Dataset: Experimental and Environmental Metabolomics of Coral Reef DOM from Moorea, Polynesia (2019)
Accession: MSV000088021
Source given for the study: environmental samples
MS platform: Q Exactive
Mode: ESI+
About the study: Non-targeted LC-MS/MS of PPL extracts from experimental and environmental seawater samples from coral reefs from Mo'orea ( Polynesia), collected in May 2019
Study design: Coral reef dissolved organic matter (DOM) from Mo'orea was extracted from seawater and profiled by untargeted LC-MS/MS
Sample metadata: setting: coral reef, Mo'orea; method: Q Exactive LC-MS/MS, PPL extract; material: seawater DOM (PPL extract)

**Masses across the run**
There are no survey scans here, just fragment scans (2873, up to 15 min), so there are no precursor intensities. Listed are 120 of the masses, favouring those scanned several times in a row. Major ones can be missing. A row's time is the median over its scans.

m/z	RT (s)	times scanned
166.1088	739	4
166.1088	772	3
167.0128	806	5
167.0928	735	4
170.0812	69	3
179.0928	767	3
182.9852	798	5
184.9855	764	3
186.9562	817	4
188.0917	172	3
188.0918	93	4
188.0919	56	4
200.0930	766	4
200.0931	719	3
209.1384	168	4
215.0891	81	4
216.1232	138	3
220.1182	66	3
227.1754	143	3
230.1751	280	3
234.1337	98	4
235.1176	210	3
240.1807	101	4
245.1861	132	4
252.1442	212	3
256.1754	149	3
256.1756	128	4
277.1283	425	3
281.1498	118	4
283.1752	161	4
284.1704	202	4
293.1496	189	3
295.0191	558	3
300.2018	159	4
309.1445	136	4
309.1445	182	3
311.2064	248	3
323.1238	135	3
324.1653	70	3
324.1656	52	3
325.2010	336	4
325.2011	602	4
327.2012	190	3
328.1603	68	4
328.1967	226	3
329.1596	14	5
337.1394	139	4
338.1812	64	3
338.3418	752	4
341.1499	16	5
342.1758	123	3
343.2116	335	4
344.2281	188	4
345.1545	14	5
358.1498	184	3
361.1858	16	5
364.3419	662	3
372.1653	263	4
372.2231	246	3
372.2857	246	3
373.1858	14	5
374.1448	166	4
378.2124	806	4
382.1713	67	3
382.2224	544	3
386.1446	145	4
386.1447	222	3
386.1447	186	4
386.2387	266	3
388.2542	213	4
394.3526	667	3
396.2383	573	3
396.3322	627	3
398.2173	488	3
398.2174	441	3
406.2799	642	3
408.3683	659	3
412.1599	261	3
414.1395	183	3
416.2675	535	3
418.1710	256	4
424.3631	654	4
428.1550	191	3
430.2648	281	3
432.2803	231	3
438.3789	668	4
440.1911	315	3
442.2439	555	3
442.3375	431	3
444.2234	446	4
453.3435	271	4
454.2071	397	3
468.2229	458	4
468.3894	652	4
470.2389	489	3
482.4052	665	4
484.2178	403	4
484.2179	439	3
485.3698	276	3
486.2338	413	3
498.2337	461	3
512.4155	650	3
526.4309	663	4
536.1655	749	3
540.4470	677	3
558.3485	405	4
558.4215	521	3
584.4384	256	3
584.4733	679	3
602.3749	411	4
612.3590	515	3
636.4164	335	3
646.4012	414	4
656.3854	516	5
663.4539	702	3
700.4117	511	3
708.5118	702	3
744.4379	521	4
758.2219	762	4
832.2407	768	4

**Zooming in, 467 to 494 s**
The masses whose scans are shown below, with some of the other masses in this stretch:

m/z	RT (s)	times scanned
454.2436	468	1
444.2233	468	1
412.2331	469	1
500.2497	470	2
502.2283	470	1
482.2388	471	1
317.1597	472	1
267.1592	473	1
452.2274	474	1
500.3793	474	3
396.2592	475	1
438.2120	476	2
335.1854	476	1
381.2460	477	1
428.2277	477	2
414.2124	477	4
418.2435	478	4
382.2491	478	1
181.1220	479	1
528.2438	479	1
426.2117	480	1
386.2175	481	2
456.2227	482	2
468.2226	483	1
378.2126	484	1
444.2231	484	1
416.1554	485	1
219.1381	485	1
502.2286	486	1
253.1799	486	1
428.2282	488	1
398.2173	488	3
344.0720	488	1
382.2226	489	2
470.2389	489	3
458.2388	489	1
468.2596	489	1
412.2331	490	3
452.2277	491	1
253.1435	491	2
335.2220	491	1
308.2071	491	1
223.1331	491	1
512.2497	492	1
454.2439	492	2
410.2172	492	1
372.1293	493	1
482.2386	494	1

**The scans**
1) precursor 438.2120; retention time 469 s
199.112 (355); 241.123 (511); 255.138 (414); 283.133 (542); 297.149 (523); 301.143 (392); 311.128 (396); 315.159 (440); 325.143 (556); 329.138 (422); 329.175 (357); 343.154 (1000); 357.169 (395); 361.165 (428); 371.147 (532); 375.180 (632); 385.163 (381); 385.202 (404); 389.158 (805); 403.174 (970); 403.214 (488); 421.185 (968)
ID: C22H32NO8+; most likely C22H28O8 as [M+NH4]+. No structure assigned. Confidence 0.95.
Fragment ions:
199.112: C14H15O+
241.123: C16H17O2+
255.138: C17H19O2+
297.149: C19H21O3+
301.143: C18H21O4+
311.128: C19H19O4+
315.159: C19H23O4+
325.143: C20H21O4+
329.138: C19H21O5+
329.175: C20H25O4+
343.154: C20H23O5+
357.169: C21H25O5+
361.165: C20H25O6+ (loss of C2H7NO2)
375.180: C21H27O6+ (loss of CH5NO2)
403.174: C22H27O7+ (loss of H2O + NH3)

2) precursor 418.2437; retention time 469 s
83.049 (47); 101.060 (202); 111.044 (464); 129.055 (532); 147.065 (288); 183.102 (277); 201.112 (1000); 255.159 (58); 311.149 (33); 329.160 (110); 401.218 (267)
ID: Formula C20H32O8, ion [M+NH4]+. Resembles (AA-BD)2 cylic (O=C1CCCCC(=O)OCCCCOC(=O)CCCCC(=O)OCCCCO1) but not peak for peak; possibly an isomer.
Fragment ions:
83.049: C5H7O+
101.060: C5H9O2+
111.044: C6H7O2+
129.055: C6H9O3+
147.065: C6H11O4+
183.102: C10H15O3+
201.112: C10H17O4+
255.159: C14H23O4+
401.218: C20H33O8+ (loss of NH3)

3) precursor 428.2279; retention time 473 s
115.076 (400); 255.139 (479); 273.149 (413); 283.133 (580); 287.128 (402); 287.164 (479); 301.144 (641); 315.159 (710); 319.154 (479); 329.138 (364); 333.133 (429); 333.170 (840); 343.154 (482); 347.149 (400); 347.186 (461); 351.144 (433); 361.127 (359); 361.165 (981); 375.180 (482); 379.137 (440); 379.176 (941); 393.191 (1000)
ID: C21H34NO8+; most likely C21H30O8 as [M+NH4]+. No structure assigned. Confidence 0.95.
Fragment ions:
115.076: C6H11O2+
283.133: C18H19O3+
287.164: C18H23O3+
301.144: C18H21O4+
315.159: C19H23O4+
319.154: C18H23O5+
329.138: C19H21O5+
333.133: C18H21O6+
333.170: C19H25O5+
343.154: C20H23O5+
347.149: C19H23O6+
347.186: C20H27O5+
351.144: C18H23O7+
361.165: C20H25O6+
375.180: C21H27O6+ (loss of 2 H2O + NH3)
379.176: C20H27O7+
393.191: C21H29O7+ (loss of H2O + NH3)

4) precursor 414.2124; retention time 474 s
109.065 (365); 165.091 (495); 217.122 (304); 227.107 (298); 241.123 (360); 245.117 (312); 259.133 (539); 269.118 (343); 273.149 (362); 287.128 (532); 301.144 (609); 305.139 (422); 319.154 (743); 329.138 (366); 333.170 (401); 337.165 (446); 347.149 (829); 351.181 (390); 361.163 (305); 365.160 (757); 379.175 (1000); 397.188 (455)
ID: C20H32NO8+; most likely C20H28O8 as [M+NH4]+. No structure assigned. Confidence 0.98.
Fragment ions:
109.065: C7H9O+
165.091: C10H13O2+
217.122: C14H17O2+
227.107: C15H15O2+
269.118: C17H17O3+
273.149: C17H21O3+
287.128: C17H19O4+
301.144: C18H21O4+
305.139: C17H21O5+
319.154: C18H23O5+
329.138: C19H21O5+
333.170: C19H25O5+
337.165: C18H25O6+ (loss of C2H7NO2)
347.149: C19H23O6+
351.181: C19H27O6+ (loss of CH5NO2)
365.160: C19H25O7+
379.175: C20H27O7+ (loss of H2O + NH3)

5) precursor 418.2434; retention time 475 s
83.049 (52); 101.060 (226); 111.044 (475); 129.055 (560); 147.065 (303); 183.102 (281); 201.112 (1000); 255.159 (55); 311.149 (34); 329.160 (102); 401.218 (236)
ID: Level 3: C20H32O8 | [M+NH4]+ | (AA-BD)2 cylic or isomer | O=C1CCCCC(=O)OCCCCOC(=O)CCCCC(=O)OCCCCO1.
Fragment ions:
83.049: C5H7O+
101.060: C5H9O2+
111.044: C6H7O2+
129.055: C6H9O3+
147.065: C6H11O4+
183.102: C10H15O3+
201.112: C10H17O4+
255.159: C14H23O4+
401.218: C20H33O8+ (loss of NH3)

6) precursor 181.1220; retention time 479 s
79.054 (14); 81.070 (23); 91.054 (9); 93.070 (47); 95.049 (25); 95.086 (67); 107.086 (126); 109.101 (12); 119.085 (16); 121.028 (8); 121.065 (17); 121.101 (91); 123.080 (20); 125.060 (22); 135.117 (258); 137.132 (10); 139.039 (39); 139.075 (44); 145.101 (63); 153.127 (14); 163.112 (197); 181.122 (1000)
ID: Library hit: Dihydroactinidiolide; C11H16O2; [M+H]+; CC12CCCC(C)(C)C1=CC(=O)O2.
Fragment ions:
79.054: C6H7+
81.070: C6H9+
91.054: C7H7+ (loss of C4H10O2)
93.070: C7H9+ (loss of C4H8O2)
95.086: C7H11+ (loss of C4H6O2)
107.086: C8H11+ (loss of C3H6O2)
109.101: C8H13+ (loss of C3H4O2)
119.085: C9H11+ (loss of C2H6O2)
121.065: C8H9O+ (loss of C3H8O)
121.101: C9H13+ (loss of C2H4O2)
123.080: C8H11O+ (loss of C3H6O)
125.060: C7H9O2+ (loss of C4H8)
135.117: C10H15+ (loss of CH2O2)
137.132: C10H17+ (loss of CO2)
139.075: C8H11O2+ (loss of C3H6)
145.101: C11H13+ (loss of 2 H2O)
153.127: C10H17O+ (loss of CO)
163.112: C11H15O+ (loss of H2O)
181.122: C11H17O2+ precursor

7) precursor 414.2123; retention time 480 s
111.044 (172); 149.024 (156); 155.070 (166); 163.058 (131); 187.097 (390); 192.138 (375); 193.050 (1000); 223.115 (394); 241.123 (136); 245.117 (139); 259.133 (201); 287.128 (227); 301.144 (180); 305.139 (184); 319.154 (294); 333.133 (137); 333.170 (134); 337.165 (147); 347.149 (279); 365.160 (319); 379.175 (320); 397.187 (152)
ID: Ion formula C20H32NO8+; adduct and structure open. Confidence 0.99.
Fragment ions:
111.044: C6H7O2+
149.024: C8H5O3+
155.070: C8H11O3+
187.097: C9H15O4+
192.138: C12H18NO+
193.050: C10H9O4+
287.128: C17H19O4+
301.144: C18H21O4+
305.139: C17H21O5+
319.154: C18H23O5+
333.133: C18H21O6+
333.170: C19H25O5+
337.165: C18H25O6+ (loss of C2H7NO2)
347.149: C19H23O6+
365.160: C19H25O7+
379.175: C20H27O7+ (loss of H2O + NH3)

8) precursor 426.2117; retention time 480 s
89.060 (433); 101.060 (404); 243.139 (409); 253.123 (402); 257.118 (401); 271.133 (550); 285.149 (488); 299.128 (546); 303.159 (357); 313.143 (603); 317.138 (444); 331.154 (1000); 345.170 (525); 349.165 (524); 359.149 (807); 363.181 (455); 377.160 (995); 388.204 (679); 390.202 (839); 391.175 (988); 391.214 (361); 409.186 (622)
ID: C21H32NO8+; most likely C21H28O8 as [M+NH4]+. No structure assigned. Confidence 0.94.
Fragment ions:
89.060: C4H9O2+
101.060: C5H9O2+
243.139: C16H19O2+
285.149: C18H21O3+
299.128: C18H19O4+
303.159: C18H23O4+
313.143: C19H21O4+
317.138: C18H21O5+
331.154: C19H23O5+
345.170: C20H25O5+
349.165: C19H25O6+ (loss of C2H7NO2)
359.149: C20H23O6+
363.181: C20H27O6+ (loss of CH5NO2)
377.160: C20H25O7+
391.175: C21H27O7+ (loss of H2O + NH3)
409.186: C21H29O8+ (loss of NH3)

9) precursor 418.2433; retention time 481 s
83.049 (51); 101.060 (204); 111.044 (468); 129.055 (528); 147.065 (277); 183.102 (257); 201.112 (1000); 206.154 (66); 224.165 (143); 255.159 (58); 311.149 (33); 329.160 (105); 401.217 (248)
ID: Level 3: C20H32O8 | [M+NH4]+ | (AA-BD)2 cylic or isomer | O=C1CCCCC(=O)OCCCCOC(=O)CCCCC(=O)OCCCCO1.
Fragment ions:
83.049: C5H7O+
101.060: C5H9O2+
111.044: C6H7O2+
129.055: C6H9O3+
147.065: C6H11O4+
183.102: C10H15O3+
201.112: C10H17O4+
255.159: C14H23O4+
401.217: C20H33O8+ (loss of NH3)

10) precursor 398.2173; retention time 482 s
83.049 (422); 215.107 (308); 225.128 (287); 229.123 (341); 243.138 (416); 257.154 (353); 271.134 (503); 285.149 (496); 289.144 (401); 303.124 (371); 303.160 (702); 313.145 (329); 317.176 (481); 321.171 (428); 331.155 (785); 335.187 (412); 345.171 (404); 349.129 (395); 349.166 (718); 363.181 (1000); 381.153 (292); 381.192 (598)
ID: C20H32NO7+; most likely C20H28O7 as [M+NH4]+. No structure assigned. Confidence 0.97.
Fragment ions:
83.049: C5H7O+
215.107: C14H15O2+
257.154: C17H21O2+
271.134: C17H19O3+
285.149: C18H21O3+
289.144: C17H21O4+
303.124: C17H19O5+
303.160: C18H23O4+
321.171: C18H25O5+ (loss of C2H7NO2)
331.155: C19H23O5+
345.171: C20H25O5+ (loss of 2 H2O + NH3)
363.181: C20H27O6+ (loss of H2O + NH3)

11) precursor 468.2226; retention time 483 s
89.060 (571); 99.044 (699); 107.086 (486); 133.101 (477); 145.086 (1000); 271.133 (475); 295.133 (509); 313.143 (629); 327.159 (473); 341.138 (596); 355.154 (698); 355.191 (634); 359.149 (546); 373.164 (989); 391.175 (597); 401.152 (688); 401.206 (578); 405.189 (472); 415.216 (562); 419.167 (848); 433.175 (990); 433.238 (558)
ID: C23H34NO9+; most likely C23H30O9 as [M+NH4]+. No structure assigned. Confidence 0.94.
Fragment ions:
89.060: C4H9O2+
99.044: C5H7O2+
107.086: C8H11+
133.101: C10H13+
145.086: C7H13O3+
271.133: C17H19O3+
327.159: C20H23O4+
341.138: C20H21O5+
355.154: C21H23O5+
355.191: C22H27O4+
359.149: C20H23O6+
373.164: C21H25O6+
391.175: C21H27O7+ (loss of C2H7NO2)

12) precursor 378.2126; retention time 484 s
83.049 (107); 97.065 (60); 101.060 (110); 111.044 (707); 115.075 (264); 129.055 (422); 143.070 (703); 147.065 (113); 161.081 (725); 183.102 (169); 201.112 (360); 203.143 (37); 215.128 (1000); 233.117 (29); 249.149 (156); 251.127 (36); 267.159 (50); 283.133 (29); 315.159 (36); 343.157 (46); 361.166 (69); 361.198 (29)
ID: C17H32NO8+; most likely C17H28O8 as [M+NH4]+. No structure assigned. Confidence 0.98. Likely class: Carboxylic acids and derivatives.
Ranked candidates for C17H28O8 [M+NH4]+:
7% COC(=O)CCCCC(=O)OCCCCOC(=O)CCCCC(=O)O (in silico)
4% O=C(O)CCCCCC(=O)OCCCCOC(=O)CCCCC(=O)O (in silico)
89% something else
Fragment ions:
83.049: C5H7O+
97.065: C6H9O+
101.060: C5H9O2+
111.044: C6H7O2+
115.075: C6H11O2+
129.055: C6H9O3+
143.070: C7H11O3+
147.065: C6H11O4+
161.081: C7H13O4+
183.102: C10H15O3+
201.112: C10H17O4+
215.128: C11H19O4+
249.149: C15H21O3+
267.159: C15H23O4+

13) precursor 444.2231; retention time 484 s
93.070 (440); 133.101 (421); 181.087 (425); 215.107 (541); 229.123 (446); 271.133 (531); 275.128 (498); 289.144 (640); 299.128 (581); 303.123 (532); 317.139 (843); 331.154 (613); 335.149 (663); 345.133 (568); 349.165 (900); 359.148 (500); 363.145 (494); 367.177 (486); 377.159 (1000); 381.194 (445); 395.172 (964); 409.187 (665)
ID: C21H34NO9+; most likely C21H30O9 as [M+NH4]+. No structure assigned. Confidence 0.94.
Fragment ions:
93.070: C7H9+
133.101: C10H13+
181.087: C10H13O3+
215.107: C14H15O2+
229.123: C15H17O2+
299.128: C18H19O4+
317.139: C18H21O5+
331.154: C19H23O5+
335.149: C18H23O6+
345.133: C19H21O6+
349.165: C19H25O6+
359.148: C20H23O6+
363.145: C19H23O7+
377.159: C20H25O7+
409.187: C21H29O8+ (loss of H2O + NH3)

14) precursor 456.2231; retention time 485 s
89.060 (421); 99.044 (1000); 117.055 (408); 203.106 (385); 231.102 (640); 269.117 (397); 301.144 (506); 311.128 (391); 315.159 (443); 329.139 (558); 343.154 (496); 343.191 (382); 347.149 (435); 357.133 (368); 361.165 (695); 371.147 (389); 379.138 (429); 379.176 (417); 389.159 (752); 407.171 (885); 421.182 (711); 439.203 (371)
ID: C22H34NO9+; most likely C22H30O9 as [M+NH4]+. No structure assigned. Confidence 0.96.
Fragment ions:
89.060: C4H9O2+
99.044: C5H7O2+
117.055: C5H9O3+
203.106: C13H15O2+
231.102: C14H15O3+
311.128: C19H19O4+
315.159: C19H23O4+
329.139: C19H21O5+
343.154: C20H23O5+
343.191: C21H27O4+
347.149: C19H23O6+
357.133: C20H21O6+
361.165: C20H25O6+
379.176: C20H27O7+ (loss of C2H7NO2)
389.159: C21H25O7+
407.171: C21H27O8+

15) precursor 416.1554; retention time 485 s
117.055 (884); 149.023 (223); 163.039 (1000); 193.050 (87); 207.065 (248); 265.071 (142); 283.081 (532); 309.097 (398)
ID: C18H26NO10+; most likely C18H22O10 as [M+NH4]+. No structure assigned. Confidence 0.98.
Fragment ions:
117.055: C5H9O3+
149.023: C8H5O3+
163.039: C9H7O3+
193.050: C10H9O4+
207.065: C11H11O4+
265.071: C13H13O6+
283.081: C13H15O7+
309.097: C15H17O7+

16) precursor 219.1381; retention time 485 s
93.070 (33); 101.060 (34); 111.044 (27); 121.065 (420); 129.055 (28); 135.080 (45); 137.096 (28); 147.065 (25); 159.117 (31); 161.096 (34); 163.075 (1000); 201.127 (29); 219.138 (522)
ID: Ion formula C14H19O2+; adduct and structure open. Confidence 1.00.
Fragment ions:
121.065: C8H9O+ (loss of C6H10O)
135.080: C9H11O+ (loss of C5H8O)
163.075: C10H11O2+ (loss of C4H8)
219.138: C14H19O2+ precursor

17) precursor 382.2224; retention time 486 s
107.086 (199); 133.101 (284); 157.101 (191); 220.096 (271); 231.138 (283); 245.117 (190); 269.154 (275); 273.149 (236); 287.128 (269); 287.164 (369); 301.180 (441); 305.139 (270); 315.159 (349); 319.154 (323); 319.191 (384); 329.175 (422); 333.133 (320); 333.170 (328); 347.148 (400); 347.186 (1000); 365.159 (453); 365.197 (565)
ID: Ion formula C20H32NO6+; adduct and structure open. Confidence 1.00.
Fragment ions:
107.086: C8H11+
133.101: C10H13+
157.101: C12H13+
220.096: C12H14NO3+
231.138: C15H19O2+
269.154: C18H21O2+
273.149: C17H21O3+
287.128: C17H19O4+
287.164: C18H23O3+
301.180: C19H25O3+
305.139: C17H21O5+
315.159: C19H23O4+
319.154: C18H23O5+
319.191: C19H27O4+ (loss of CH5NO2)
329.175: C20H25O4+ (loss of 2 H2O + NH3)
333.170: C19H25O5+
347.186: C20H27O5+ (loss of H2O + NH3)
365.197: C20H29O6+ (loss of NH3)

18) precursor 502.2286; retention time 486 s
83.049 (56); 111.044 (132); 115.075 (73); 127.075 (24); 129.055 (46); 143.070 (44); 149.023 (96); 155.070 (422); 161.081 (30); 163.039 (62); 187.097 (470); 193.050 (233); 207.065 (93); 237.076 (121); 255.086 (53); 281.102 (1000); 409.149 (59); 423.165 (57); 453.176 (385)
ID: C23H36NO11+; most likely C23H32O11 as [M+NH4]+. No structure assigned. Confidence 0.91.
Fragment ions:
83.049: C5H7O+
111.044: C6H7O2+
115.075: C6H11O2+
129.055: C6H9O3+
143.070: C7H11O3+
149.023: C8H5O3+
155.070: C8H11O3+
163.039: C9H7O3+
187.097: C9H15O4+
193.050: C10H9O4+
207.065: C11H11O4+
237.076: C12H13O5+
255.086: C12H15O6+
281.102: C14H17O6+
409.149: C20H25O9+
423.165: C21H27O9+
453.176: C22H29O10+

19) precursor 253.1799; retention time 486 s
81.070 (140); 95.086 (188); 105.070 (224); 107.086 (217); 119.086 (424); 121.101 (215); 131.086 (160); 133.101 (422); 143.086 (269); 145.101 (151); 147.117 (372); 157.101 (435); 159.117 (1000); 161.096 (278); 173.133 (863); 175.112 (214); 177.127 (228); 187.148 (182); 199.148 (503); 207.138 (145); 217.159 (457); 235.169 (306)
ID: C15H25O3+; most likely C15H24O3 as [M+H]+. No structure assigned. Confidence 0.84.
Fragment ions:
81.070: C6H9+
95.086: C7H11+
105.070: C8H9+
107.086: C8H11+
119.086: C9H11+
121.101: C9H13+
131.086: C10H11+
133.101: C10H13+
147.117: C11H15+
157.101: C12H13+
159.117: C12H15+
173.133: C13H17+
175.112: C12H15O+
177.127: C12H17O+ (loss of C3H8O2)
187.148: C14H19+
199.148: C15H19+ (loss of 3 H2O)
207.138: C13H19O2+ (loss of C2H6O)
217.159: C15H21O+ (loss of 2 H2O)
235.169: C15H23O2+ (loss of H2O)

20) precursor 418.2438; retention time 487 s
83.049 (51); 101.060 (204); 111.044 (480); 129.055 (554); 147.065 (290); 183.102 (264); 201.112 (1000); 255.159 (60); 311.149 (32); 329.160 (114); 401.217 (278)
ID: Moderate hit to (AA-BD)2 cylic, O=C1CCCCC(=O)OCCCCOC(=O)CCCCC(=O)OCCCCO1; C20H32O8 as [M+NH4]+. The formula is firmer than the structure.
Fragment ions:
83.049: C5H7O+
101.060: C5H9O2+
111.044: C6H7O2+
129.055: C6H9O3+
147.065: C6H11O4+
183.102: C10H15O3+
201.112: C10H17O4+
255.159: C14H23O4+
401.217: C20H33O8+ (loss of NH3)

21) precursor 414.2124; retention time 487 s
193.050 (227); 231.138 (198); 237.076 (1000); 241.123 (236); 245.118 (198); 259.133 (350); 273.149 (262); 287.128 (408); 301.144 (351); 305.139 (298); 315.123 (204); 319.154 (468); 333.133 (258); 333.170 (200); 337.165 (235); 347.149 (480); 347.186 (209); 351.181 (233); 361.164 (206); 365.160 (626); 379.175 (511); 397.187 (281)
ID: C20H32NO8+; most likely C20H28O8 as [M+NH4]+. No structure assigned. Confidence 0.99.
Fragment ions:
193.050: C10H9O4+
231.138: C15H19O2+
237.076: C12H13O5+
273.149: C17H21O3+
287.128: C17H19O4+
301.144: C18H21O4+
305.139: C17H21O5+
315.123: C18H19O5+
319.154: C18H23O5+
333.133: C18H21O6+
333.170: C19H25O5+
337.165: C18H25O6+ (loss of C2H7NO2)
347.149: C19H23O6+
351.181: C19H27O6+ (loss of CH5NO2)
361.164: C20H25O6+ (loss of 2 H2O + NH3)
365.160: C19H25O7+
379.175: C20H27O7+ (loss of H2O + NH3)

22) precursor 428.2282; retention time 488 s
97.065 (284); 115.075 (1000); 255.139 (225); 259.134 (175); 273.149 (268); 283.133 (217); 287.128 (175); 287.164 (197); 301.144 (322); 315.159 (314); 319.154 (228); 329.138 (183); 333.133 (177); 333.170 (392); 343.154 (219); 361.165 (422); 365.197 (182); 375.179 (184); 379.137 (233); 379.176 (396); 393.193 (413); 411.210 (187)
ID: C21H34NO8+; most likely C21H30O8 as [M+NH4]+. No structure assigned. Confidence 0.98.
Fragment ions:
97.065: C6H9O+
115.075: C6H11O2+
283.133: C18H19O3+
287.164: C18H23O3+
301.144: C18H21O4+
315.159: C19H23O4+
319.154: C18H23O5+
329.138: C19H21O5+
333.133: C18H21O6+
333.170: C19H25O5+
343.154: C20H23O5+
361.165: C20H25O6+
365.197: C20H29O6+ (loss of CH5NO2)
379.176: C20H27O7+

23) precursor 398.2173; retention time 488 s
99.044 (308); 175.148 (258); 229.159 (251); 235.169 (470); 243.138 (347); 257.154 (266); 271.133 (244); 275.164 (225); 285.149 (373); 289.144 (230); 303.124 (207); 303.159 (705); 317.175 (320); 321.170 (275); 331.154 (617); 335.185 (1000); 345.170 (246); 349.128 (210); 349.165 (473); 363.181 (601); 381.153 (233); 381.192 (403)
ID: C20H32NO7+; most likely C20H28O7 as [M+NH4]+. No structure assigned. Confidence 0.96.
Fragment ions:
99.044: C5H7O2+
175.148: C13H19+
229.159: C16H21O+
235.169: C15H23O2+
257.154: C17H21O2+
271.133: C17H19O3+
275.164: C17H23O3+
285.149: C18H21O3+
289.144: C17H21O4+
303.124: C17H19O5+
303.159: C18H23O4+
317.175: C19H25O4+
321.170: C18H25O5+ (loss of C2H7NO2)
331.154: C19H23O5+
335.185: C19H27O5+ (loss of CH5NO2)
345.170: C20H25O5+ (loss of 2 H2O + NH3)
349.165: C19H25O6+
363.181: C20H27O6+ (loss of H2O + NH3)
381.192: C20H29O7+ (loss of NH3)

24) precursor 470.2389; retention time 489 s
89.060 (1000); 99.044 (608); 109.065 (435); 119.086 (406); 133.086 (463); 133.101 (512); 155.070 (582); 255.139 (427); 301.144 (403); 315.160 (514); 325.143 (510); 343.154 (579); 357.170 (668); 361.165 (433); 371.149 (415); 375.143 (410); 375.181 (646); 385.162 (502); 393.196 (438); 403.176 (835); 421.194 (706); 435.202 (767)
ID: C23H36NO9+; most likely C23H32O9 as [M+NH4]+. No structure assigned. Confidence 0.95.
Fragment ions:
89.060: C4H9O2+
99.044: C5H7O2+
109.065: C7H9O+
119.086: C9H11+
133.086: C6H13O3+
133.101: C10H13+
155.070: C8H11O3+
255.139: C17H19O2+
325.143: C20H21O4+
343.154: C20H23O5+
357.170: C21H25O5+
361.165: C20H25O6+
371.149: C21H23O6+
375.181: C21H27O6+
403.176: C22H27O7+
435.202: C23H31O8+ (loss of H2O + NH3)

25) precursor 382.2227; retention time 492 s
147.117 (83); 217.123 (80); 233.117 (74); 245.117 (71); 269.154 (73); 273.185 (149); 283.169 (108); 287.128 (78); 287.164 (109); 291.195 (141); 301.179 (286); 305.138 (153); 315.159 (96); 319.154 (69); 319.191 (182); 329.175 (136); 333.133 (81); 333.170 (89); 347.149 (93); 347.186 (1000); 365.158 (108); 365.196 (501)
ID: C20H32NO6+; most likely C20H28O6 as [M+NH4]+. No structure assigned. Confidence 0.98.
Fragment ions:
147.117: C11H15+
217.123: C14H17O2+
233.117: C14H17O3+
269.154: C18H21O2+
273.185: C18H25O2+
283.169: C19H23O2+
287.128: C17H19O4+
287.164: C18H23O3+
301.179: C19H25O3+
305.138: C17H21O5+
315.159: C19H23O4+
319.154: C18H23O5+
319.191: C19H27O4+ (loss of CH5NO2)
329.175: C20H25O4+ (loss of 2 H2O + NH3)
333.170: C19H25O5+
347.186: C20H27O5+ (loss of H2O + NH3)
365.196: C20H29O6+ (loss of NH3)

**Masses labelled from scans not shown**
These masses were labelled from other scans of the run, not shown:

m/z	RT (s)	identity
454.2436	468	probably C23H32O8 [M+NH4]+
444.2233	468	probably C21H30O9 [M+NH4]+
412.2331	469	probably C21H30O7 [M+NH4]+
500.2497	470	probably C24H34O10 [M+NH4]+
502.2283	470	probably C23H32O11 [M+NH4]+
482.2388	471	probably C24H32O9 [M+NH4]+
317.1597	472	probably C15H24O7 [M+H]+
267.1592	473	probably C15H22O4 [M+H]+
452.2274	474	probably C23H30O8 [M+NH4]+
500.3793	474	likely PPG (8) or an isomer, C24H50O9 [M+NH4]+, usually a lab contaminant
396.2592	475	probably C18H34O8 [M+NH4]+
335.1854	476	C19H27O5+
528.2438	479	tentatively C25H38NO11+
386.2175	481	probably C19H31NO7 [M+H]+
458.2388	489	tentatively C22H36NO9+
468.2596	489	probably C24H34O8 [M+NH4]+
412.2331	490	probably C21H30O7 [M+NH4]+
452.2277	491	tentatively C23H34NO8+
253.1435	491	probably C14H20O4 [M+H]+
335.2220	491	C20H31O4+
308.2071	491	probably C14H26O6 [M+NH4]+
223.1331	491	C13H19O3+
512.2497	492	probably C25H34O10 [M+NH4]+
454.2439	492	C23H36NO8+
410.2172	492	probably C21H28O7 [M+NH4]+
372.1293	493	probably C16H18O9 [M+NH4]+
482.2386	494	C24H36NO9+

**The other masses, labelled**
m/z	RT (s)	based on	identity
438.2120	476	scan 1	probably C22H28O8 [M+NH4]+
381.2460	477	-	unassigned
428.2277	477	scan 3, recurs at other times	probably C21H30O8 [M+NH4]+ (perhaps background, or a peak's tail)
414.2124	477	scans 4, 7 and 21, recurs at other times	probably C20H28O8 [M+NH4]+ (perhaps background, or a peak's tail)
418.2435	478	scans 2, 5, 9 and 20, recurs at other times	tentatively (AA-BD)2 cylic or an isomer, C20H32O8 [M+NH4]+, usually a lab contaminant (perhaps background, or a peak's tail)
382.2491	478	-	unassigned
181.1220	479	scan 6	putatively Dihydroactinidiolide, C11H16O2 [M+H]+
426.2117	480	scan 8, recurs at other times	probably C21H28O8 [M+NH4]+ (perhaps background, or a peak's tail)
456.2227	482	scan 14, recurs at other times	probably C22H30O9 [M+NH4]+ (perhaps background, or a peak's tail)
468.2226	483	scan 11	probably C23H30O9 [M+NH4]+
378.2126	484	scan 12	probably C17H28O8 [M+NH4]+
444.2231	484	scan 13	probably C21H30O9 [M+NH4]+
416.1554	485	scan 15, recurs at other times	probably C18H22O10 [M+NH4]+ (perhaps background, or a peak's tail)
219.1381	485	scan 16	C14H19O2+
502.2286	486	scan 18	probably C23H32O11 [M+NH4]+
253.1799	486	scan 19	probably C15H24O3 [M+H]+
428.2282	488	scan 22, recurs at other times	probably C21H30O8 [M+NH4]+ (perhaps background, or a peak's tail)
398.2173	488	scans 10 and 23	probably C20H28O7 [M+NH4]+
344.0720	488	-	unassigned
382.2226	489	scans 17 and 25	probably C20H28O6 [M+NH4]+
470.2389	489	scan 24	probably C23H32O9 [M+NH4]+